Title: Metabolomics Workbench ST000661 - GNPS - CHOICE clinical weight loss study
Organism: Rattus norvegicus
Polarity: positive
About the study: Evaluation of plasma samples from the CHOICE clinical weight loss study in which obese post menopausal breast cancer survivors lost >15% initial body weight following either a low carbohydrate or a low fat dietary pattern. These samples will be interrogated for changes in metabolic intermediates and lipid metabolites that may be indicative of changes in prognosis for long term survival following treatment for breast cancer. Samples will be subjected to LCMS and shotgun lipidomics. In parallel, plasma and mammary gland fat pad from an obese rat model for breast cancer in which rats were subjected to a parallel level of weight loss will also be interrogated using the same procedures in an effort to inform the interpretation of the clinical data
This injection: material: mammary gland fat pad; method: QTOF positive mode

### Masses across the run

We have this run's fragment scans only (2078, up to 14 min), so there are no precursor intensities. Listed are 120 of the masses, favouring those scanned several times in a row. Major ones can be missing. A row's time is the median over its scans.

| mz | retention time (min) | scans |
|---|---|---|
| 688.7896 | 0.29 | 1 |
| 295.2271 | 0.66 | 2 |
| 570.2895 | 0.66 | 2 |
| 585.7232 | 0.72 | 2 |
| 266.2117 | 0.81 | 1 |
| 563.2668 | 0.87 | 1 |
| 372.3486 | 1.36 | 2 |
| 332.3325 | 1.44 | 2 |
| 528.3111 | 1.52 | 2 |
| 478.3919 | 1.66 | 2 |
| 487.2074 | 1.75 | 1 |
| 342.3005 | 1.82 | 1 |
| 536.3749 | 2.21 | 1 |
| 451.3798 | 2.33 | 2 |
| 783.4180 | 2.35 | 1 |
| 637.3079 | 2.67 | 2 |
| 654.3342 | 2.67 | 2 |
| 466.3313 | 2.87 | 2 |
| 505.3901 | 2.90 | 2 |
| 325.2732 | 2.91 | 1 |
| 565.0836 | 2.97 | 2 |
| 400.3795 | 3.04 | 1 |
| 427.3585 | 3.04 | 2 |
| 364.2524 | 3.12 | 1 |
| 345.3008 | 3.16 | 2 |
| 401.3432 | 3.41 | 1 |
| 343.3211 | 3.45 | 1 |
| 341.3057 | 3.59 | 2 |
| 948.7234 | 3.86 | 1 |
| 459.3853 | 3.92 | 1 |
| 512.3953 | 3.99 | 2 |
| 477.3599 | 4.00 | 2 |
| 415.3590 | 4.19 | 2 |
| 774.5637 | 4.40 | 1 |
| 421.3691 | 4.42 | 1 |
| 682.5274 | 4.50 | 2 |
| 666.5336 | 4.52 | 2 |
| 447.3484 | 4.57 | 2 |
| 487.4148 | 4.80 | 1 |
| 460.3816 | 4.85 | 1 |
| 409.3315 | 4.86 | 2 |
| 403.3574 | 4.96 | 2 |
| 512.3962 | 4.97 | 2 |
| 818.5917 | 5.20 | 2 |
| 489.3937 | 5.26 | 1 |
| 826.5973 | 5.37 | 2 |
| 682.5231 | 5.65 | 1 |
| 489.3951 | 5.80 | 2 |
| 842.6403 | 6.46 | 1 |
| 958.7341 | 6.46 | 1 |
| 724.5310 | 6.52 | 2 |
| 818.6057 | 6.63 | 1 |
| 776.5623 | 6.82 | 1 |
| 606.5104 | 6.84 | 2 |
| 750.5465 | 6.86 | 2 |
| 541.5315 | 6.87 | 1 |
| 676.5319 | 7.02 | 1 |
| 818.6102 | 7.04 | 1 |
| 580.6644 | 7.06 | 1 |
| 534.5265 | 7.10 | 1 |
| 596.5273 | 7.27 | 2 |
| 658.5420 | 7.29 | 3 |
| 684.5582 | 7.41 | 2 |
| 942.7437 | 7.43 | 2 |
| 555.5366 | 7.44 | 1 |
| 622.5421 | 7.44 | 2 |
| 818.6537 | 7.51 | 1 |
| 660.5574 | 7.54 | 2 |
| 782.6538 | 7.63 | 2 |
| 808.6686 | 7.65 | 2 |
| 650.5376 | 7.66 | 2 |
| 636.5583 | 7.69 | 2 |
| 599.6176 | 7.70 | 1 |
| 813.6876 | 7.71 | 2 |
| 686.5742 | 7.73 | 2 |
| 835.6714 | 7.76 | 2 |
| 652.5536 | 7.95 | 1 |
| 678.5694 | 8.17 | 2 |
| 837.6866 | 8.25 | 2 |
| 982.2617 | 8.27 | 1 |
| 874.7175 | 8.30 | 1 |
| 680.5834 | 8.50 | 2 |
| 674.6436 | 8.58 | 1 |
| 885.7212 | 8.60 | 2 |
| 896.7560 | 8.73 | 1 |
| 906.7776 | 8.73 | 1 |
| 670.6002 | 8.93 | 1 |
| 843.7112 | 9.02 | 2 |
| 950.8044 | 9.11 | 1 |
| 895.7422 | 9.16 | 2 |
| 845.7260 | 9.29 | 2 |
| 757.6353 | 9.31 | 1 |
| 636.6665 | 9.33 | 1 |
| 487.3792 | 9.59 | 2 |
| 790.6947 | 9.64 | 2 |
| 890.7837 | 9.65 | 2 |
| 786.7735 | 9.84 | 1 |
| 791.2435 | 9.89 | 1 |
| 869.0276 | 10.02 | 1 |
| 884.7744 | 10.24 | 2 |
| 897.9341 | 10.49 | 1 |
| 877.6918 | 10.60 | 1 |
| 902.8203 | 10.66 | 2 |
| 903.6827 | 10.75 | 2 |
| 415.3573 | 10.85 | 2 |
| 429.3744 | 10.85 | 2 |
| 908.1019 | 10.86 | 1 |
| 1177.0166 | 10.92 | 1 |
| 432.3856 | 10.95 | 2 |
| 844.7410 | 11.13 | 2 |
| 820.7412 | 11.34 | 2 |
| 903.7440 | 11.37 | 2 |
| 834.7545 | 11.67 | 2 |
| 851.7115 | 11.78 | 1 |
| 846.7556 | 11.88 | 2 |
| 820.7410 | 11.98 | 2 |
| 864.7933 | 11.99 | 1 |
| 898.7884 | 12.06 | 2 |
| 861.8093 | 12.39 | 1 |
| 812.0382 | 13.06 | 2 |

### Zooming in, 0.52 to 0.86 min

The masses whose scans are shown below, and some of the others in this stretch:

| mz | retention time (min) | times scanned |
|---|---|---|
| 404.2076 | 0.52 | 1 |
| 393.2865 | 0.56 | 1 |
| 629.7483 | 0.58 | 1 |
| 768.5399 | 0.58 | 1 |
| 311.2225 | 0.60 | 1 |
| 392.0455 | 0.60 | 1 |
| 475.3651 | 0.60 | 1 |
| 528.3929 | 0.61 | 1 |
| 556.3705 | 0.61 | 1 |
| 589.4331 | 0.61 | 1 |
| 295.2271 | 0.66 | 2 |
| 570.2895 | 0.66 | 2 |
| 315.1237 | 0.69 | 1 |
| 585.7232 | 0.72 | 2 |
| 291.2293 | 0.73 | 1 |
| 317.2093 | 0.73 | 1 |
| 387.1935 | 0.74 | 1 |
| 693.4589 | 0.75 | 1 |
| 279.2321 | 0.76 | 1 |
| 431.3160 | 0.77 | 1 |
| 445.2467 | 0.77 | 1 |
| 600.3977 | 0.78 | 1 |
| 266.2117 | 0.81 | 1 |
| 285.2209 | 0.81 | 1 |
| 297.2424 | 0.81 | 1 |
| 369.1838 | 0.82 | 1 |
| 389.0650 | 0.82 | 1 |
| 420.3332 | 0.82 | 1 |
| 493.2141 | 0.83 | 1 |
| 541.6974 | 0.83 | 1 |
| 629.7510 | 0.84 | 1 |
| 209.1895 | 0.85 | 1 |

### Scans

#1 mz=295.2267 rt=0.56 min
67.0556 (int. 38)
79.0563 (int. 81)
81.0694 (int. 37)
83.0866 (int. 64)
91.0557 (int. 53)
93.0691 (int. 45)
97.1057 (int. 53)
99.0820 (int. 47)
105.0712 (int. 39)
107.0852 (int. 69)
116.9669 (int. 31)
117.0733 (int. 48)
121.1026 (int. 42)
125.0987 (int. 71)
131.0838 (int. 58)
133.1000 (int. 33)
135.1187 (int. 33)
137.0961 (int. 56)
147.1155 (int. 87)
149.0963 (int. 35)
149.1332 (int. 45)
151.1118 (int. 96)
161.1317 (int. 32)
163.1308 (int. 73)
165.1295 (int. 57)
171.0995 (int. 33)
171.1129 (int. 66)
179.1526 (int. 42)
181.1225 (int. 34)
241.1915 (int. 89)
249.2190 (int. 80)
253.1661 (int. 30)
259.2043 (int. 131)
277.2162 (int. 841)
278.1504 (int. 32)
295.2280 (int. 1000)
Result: Ion formula probably C18H31O3+. Estimated probability 0.88.
Assigned peaks:
  81.0694 C6H9+
  83.0866 C6H11+
  107.0852 C8H11+
  137.0961 C9H13O+
  149.0963 C10H13O+
  149.1332 C11H17+
  151.1118 C10H15O+
  181.1225 C11H17O2+
  277.2162 C18H29O2+ (loss of H2O)
  295.2280 precursor

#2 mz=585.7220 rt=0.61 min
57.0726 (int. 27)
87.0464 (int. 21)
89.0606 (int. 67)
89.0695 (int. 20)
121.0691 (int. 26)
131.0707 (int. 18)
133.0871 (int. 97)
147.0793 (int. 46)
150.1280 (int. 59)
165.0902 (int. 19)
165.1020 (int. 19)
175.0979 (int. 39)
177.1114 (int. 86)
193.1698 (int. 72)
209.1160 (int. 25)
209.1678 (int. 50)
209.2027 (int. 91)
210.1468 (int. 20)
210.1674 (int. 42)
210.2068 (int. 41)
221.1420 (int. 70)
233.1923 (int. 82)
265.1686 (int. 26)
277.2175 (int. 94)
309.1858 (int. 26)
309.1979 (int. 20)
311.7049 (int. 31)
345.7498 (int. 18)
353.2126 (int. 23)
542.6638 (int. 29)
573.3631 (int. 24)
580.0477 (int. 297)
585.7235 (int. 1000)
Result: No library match. No formula scored well. Low-mass fragments fit 150.1280 C10H16N+, 133.0871 C6H13O3+, 89.0606 C4H9O2+. Possible markers: 133.0871 (polyethylene glycol unit), 89.0606 (polyethylene glycol unit).

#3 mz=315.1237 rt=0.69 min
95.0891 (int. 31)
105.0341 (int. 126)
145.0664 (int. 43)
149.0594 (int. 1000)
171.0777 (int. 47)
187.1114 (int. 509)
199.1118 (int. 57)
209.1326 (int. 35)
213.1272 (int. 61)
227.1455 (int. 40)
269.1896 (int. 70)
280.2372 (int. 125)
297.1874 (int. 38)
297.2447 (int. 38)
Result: Tentatively Diethylene glycol dibenzoate, O=C(OCCOCCOC(=O)c1ccccc1)c1ccccc1 (C18H18O5, [M+H]+). Estimated probability 0.65.
Assigned peaks:
  105.0341 C7H5O+
  149.0594 C9H9O2+
  187.1114 C13H15O+
  199.1118 C14H15O+
  213.1272 C15H17O+
Possible structures for C18H18O5 [M+H]+ (probability):
  Diethylene glycol dibenzoate, O=C(OCCOCCOC(=O)c1ccccc1)c1ccccc1 0.65
  other 0.35

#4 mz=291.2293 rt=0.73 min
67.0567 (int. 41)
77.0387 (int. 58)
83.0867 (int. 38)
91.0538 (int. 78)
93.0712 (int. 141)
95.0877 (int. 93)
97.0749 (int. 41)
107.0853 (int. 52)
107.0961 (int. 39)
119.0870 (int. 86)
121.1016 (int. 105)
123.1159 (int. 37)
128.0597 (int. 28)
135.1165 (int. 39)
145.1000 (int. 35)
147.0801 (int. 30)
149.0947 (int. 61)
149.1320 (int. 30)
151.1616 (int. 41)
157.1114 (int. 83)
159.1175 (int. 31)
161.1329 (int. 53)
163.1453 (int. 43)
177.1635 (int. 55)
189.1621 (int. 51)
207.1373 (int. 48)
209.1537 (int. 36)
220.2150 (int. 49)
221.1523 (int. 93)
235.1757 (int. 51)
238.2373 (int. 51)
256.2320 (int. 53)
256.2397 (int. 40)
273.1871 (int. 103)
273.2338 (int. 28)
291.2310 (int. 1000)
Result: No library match. No formula scored well. Low-mass fragments fit 91.0538 C7H7+, 77.0387 C6H5+. Possible markers: 91.0538 (benzyl or tropylium).

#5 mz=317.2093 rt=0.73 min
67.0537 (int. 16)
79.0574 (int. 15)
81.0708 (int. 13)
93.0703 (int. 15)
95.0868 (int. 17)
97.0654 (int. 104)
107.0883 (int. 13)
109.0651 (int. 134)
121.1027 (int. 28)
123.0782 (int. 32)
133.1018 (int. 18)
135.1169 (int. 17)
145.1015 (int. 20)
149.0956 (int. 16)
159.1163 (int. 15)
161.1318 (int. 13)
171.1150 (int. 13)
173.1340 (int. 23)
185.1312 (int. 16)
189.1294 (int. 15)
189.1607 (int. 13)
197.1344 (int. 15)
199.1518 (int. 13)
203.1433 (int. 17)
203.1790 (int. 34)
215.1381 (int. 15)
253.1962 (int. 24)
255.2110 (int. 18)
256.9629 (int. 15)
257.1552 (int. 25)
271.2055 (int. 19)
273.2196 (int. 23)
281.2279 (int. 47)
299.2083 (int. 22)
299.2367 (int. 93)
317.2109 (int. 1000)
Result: Ion formula probably C18H30NaO3+. Estimated probability 0.73.
Assigned peaks:
  67.0537 C5H7+
  81.0708 C6H9+
  93.0703 C7H9+
  95.0868 C7H11+
  97.0654 C6H9O+
  109.0651 C7H9O+
  123.0782 C6H12NaO+
  133.1018 C10H13+
  135.1169 C10H15+
  145.1015 C11H13+
  149.0956 C10H13O+
  159.1163 C12H15+
  173.1340 C13H17+
  203.1433 C14H19O+
  203.1790 C15H23+
  271.2055 C17H28NaO+ (loss of CH2O2)
  273.2196 C17H30NaO+ (loss of CO2)
  317.2109 precursor

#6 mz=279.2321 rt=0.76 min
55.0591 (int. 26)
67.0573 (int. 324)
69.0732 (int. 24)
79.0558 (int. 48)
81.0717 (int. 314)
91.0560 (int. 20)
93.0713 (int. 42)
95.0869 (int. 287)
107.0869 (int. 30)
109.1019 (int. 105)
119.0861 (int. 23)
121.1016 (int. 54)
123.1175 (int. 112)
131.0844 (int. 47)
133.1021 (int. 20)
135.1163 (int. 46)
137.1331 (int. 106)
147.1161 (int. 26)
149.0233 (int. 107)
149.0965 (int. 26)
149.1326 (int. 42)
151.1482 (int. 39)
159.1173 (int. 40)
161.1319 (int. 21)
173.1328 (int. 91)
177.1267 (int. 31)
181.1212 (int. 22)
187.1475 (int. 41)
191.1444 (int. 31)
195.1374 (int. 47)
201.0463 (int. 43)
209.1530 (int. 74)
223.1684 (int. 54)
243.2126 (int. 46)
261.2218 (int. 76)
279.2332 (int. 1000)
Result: Composition C18H31O2+; not identified further. A better scan would help confirm this.

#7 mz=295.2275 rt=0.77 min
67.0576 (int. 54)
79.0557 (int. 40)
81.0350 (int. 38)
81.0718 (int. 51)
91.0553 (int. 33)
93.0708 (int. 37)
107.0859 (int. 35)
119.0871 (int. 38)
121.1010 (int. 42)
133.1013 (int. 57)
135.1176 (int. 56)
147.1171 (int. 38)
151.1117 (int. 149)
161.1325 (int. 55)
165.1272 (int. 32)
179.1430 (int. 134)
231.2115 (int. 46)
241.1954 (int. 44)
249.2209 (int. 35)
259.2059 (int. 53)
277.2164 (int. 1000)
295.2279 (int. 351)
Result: Level 3: C18H30O3 | [M+H]+ | FA 18:3;O or isomer. The places of the oxygens and of any double bond are not determined. Class: fatty acid.
Assigned peaks:
  91.0553 C7H7+
  93.0708 C7H9+
  107.0859 C8H11+
  121.1010 C9H13+
  133.1013 C10H13+
  135.1176 C10H15+
  147.1171 C11H15+
  151.1117 C10H15O+
  161.1325 C12H17+
  165.1272 C11H17O+
  179.1430 C12H19O+
  231.2115 C17H27+ (loss of CH2O2 + H2O)
  241.1954 C18H25+ (loss of 3 H2O)
  249.2209 C17H29O+ (loss of CH2O2)
  259.2059 C18H27O+ (loss of 2 H2O)
  277.2164 C18H29O2+ (loss of H2O)
  295.2279 precursor

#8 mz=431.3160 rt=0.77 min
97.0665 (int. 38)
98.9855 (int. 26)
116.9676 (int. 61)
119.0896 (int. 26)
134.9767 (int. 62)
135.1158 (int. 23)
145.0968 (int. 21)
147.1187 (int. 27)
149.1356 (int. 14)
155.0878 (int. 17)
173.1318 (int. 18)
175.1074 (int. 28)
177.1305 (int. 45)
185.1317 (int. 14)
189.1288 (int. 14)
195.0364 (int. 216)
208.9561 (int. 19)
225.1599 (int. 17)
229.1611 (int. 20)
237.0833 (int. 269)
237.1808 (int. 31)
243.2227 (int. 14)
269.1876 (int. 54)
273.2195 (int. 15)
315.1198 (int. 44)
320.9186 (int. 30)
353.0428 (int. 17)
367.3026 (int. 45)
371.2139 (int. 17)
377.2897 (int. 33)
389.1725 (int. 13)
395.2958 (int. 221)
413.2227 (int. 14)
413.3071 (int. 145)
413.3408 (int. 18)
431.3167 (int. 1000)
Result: Ion formula probably C27H43O4+. A better scan would help confirm this.

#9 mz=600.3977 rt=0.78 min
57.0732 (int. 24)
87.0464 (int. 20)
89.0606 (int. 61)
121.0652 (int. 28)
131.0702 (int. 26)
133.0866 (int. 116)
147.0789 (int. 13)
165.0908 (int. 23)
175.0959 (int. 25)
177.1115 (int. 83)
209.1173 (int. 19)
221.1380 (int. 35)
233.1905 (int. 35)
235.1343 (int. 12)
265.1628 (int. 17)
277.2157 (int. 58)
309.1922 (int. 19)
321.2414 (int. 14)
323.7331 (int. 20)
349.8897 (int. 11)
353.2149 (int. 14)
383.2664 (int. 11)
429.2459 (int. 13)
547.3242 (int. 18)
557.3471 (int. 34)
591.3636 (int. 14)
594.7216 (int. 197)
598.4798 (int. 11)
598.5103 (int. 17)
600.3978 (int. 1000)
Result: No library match. No formula scored well. Low-mass fragments fit 133.0866 C6H13O3+, 89.0606 C4H9O2+. Possible markers: 133.0866 (polyethylene glycol unit), 89.0606 (polyethylene glycol unit).

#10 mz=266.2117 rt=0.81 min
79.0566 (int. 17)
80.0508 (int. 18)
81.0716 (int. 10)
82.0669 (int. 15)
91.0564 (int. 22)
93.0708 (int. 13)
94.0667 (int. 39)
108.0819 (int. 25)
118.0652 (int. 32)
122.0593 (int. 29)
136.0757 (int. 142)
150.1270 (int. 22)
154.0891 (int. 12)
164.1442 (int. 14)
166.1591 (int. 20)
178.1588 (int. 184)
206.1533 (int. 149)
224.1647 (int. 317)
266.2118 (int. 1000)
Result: Composition C16H28NO2+; not identified further. Estimated probability 0.94.
Assigned peaks:
  93.0708 C7H9+
  108.0819 C7H10N+
  118.0652 C8H8N+
  136.0757 C8H10NO+
  164.1442 C11H18N+
  166.1591 C11H20N+
  178.1588 C12H20N+ (loss of C4H8O2)
  224.1647 C13H22NO2+ (loss of C3H6)
  266.2118 precursor

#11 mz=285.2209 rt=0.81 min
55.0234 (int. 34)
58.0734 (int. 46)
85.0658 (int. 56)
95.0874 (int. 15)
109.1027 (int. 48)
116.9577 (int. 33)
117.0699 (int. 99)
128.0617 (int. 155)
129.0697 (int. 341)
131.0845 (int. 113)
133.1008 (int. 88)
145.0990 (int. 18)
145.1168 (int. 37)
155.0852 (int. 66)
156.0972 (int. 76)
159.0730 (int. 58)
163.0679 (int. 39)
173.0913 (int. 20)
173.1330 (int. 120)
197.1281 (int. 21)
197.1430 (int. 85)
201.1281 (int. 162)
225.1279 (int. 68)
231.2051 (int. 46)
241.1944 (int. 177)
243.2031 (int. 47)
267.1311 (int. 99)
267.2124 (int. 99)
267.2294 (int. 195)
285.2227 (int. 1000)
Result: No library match. No formula scored well. Low-mass fragments fit 173.1330 C13H17+, 155.0852 C12H11+, 133.1008 C10H13+, 129.0697 C10H9+, 117.0699 C9H9+, 85.0658 C5H9O+.

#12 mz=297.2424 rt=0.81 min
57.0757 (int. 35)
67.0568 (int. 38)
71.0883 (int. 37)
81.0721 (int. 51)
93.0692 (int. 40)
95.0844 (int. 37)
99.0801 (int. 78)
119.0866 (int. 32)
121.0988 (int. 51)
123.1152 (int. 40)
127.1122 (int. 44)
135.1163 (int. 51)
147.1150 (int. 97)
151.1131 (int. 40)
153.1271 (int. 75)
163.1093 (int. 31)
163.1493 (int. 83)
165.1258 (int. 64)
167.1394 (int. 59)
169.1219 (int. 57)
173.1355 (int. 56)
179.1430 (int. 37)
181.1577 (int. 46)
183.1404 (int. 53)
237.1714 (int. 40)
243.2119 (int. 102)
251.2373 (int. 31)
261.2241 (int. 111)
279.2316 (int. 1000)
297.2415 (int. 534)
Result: C18H33O3+; most likely C18H32O3 as [M+H]+. No structure assigned. Estimated probability 0.94.
Assigned peaks:
  93.0692 C7H9+
  99.0801 C6H11O+
  127.1122 C8H15O+
  135.1163 C10H15+
  151.1131 C10H15O+
  153.1271 C10H17O+
  163.1493 C12H19+
  169.1219 C10H17O2+
  243.2119 C18H27+ (loss of 3 H2O)
  279.2316 C18H31O2+ (loss of H2O)
  297.2415 precursor

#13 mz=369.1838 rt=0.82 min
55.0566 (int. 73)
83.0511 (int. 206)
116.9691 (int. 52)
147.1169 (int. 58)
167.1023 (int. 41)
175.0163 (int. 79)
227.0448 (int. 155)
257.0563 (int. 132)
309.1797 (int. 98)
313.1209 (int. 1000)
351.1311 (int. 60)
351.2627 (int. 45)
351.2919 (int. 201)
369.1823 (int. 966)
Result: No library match. No formula scored well. Losses from the precursor: C4H8 to 313.1209. Low-mass fragments fit 147.1169 C11H15+.

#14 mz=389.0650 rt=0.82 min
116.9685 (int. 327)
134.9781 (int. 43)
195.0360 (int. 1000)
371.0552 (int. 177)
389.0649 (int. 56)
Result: The ion at 195.0360 would be the monomer if this is a proton-bound dimer. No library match. No formula scored well. Losses from the precursor: H2O to 371.0552.

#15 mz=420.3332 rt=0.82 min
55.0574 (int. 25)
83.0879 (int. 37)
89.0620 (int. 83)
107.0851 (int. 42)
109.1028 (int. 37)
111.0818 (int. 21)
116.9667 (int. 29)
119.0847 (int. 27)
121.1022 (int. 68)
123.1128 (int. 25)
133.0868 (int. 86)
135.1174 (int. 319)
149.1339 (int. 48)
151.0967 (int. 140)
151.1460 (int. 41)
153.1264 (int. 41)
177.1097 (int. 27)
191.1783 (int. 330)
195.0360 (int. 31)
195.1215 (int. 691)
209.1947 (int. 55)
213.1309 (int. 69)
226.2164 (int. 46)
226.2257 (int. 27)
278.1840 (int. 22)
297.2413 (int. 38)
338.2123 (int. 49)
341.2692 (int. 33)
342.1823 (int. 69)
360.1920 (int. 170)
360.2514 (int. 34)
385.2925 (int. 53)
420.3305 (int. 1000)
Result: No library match. No formula scored well. Low-mass fragments fit 149.1339 C11H17+, 135.1174 C10H15+, 133.0868 C6H13O3+, 121.1022 C9H13+, 107.0851 C8H11+.

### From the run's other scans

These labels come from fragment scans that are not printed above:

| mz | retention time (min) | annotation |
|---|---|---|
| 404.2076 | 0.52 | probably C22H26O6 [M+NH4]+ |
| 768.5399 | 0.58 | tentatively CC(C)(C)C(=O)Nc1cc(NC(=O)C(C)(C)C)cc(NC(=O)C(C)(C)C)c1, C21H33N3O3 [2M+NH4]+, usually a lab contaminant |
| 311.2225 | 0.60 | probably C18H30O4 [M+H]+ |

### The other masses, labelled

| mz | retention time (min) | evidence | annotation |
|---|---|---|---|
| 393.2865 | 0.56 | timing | probably [M+NH4]+ of the molecule that gives 768.5399 (C21H33N3O3), usually a lab contaminant |
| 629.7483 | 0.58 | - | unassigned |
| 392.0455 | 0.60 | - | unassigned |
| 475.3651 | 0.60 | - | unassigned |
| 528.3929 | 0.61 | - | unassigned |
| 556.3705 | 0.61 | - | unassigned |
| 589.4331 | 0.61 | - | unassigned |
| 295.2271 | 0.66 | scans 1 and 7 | tentatively FA 18:3;O or an isomer, C18H30O3 [M+H]+ |
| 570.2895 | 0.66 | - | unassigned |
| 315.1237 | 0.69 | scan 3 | tentatively Diethylene glycol dibenzoate, C18H18O5 [M+H]+, usually a lab contaminant |
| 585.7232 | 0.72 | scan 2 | unassigned |
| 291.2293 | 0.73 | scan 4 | unassigned |
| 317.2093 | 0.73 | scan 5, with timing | probably [M+Na]+ of the molecule that gives 295.2271 (tentatively FA 18:3;O or an isomer) |
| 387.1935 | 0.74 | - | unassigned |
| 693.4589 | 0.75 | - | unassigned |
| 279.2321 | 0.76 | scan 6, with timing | probably [M+H-H2O]+ of the molecule that gives 297.2424 (C18H32O3) |
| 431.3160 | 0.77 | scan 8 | tentatively C27H43O4+ |
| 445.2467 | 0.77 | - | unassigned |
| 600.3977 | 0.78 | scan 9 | unassigned |
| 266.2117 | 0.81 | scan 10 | C16H28NO2+ |
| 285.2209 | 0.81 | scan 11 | unassigned |
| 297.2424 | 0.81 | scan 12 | probably C18H32O3 [M+H]+ |
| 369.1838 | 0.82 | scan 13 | unassigned |
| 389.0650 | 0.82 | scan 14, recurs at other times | unassigned (perhaps background, or a peak's tail) |
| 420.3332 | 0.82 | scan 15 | unassigned |
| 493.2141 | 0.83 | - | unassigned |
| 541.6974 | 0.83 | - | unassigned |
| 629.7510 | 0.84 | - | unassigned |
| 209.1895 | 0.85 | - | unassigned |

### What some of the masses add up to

- At 0.58 min, 2 masses probably come from one molecule, tentatively CC(C)(C)C(=O)Nc1cc(NC(=O)C(C)(C)C)cc(NC(=O)C(C)(C)C)c1 (C21H33N3O3), usually a lab contaminant: 768.5399 [2M+NH4]+ and 393.2865 [M+NH4]+.
- At 0.66 min, 2 masses probably come from one molecule, tentatively FA 18:3;O or an isomer (C18H30O3): 295.2271 [M+H]+ and 317.2093 [M+Na]+.
- At 0.81 min, 2 masses probably come from one molecule, C18H32O3: 297.2424 [M+H]+ and 279.2321 [M+H-H2O]+.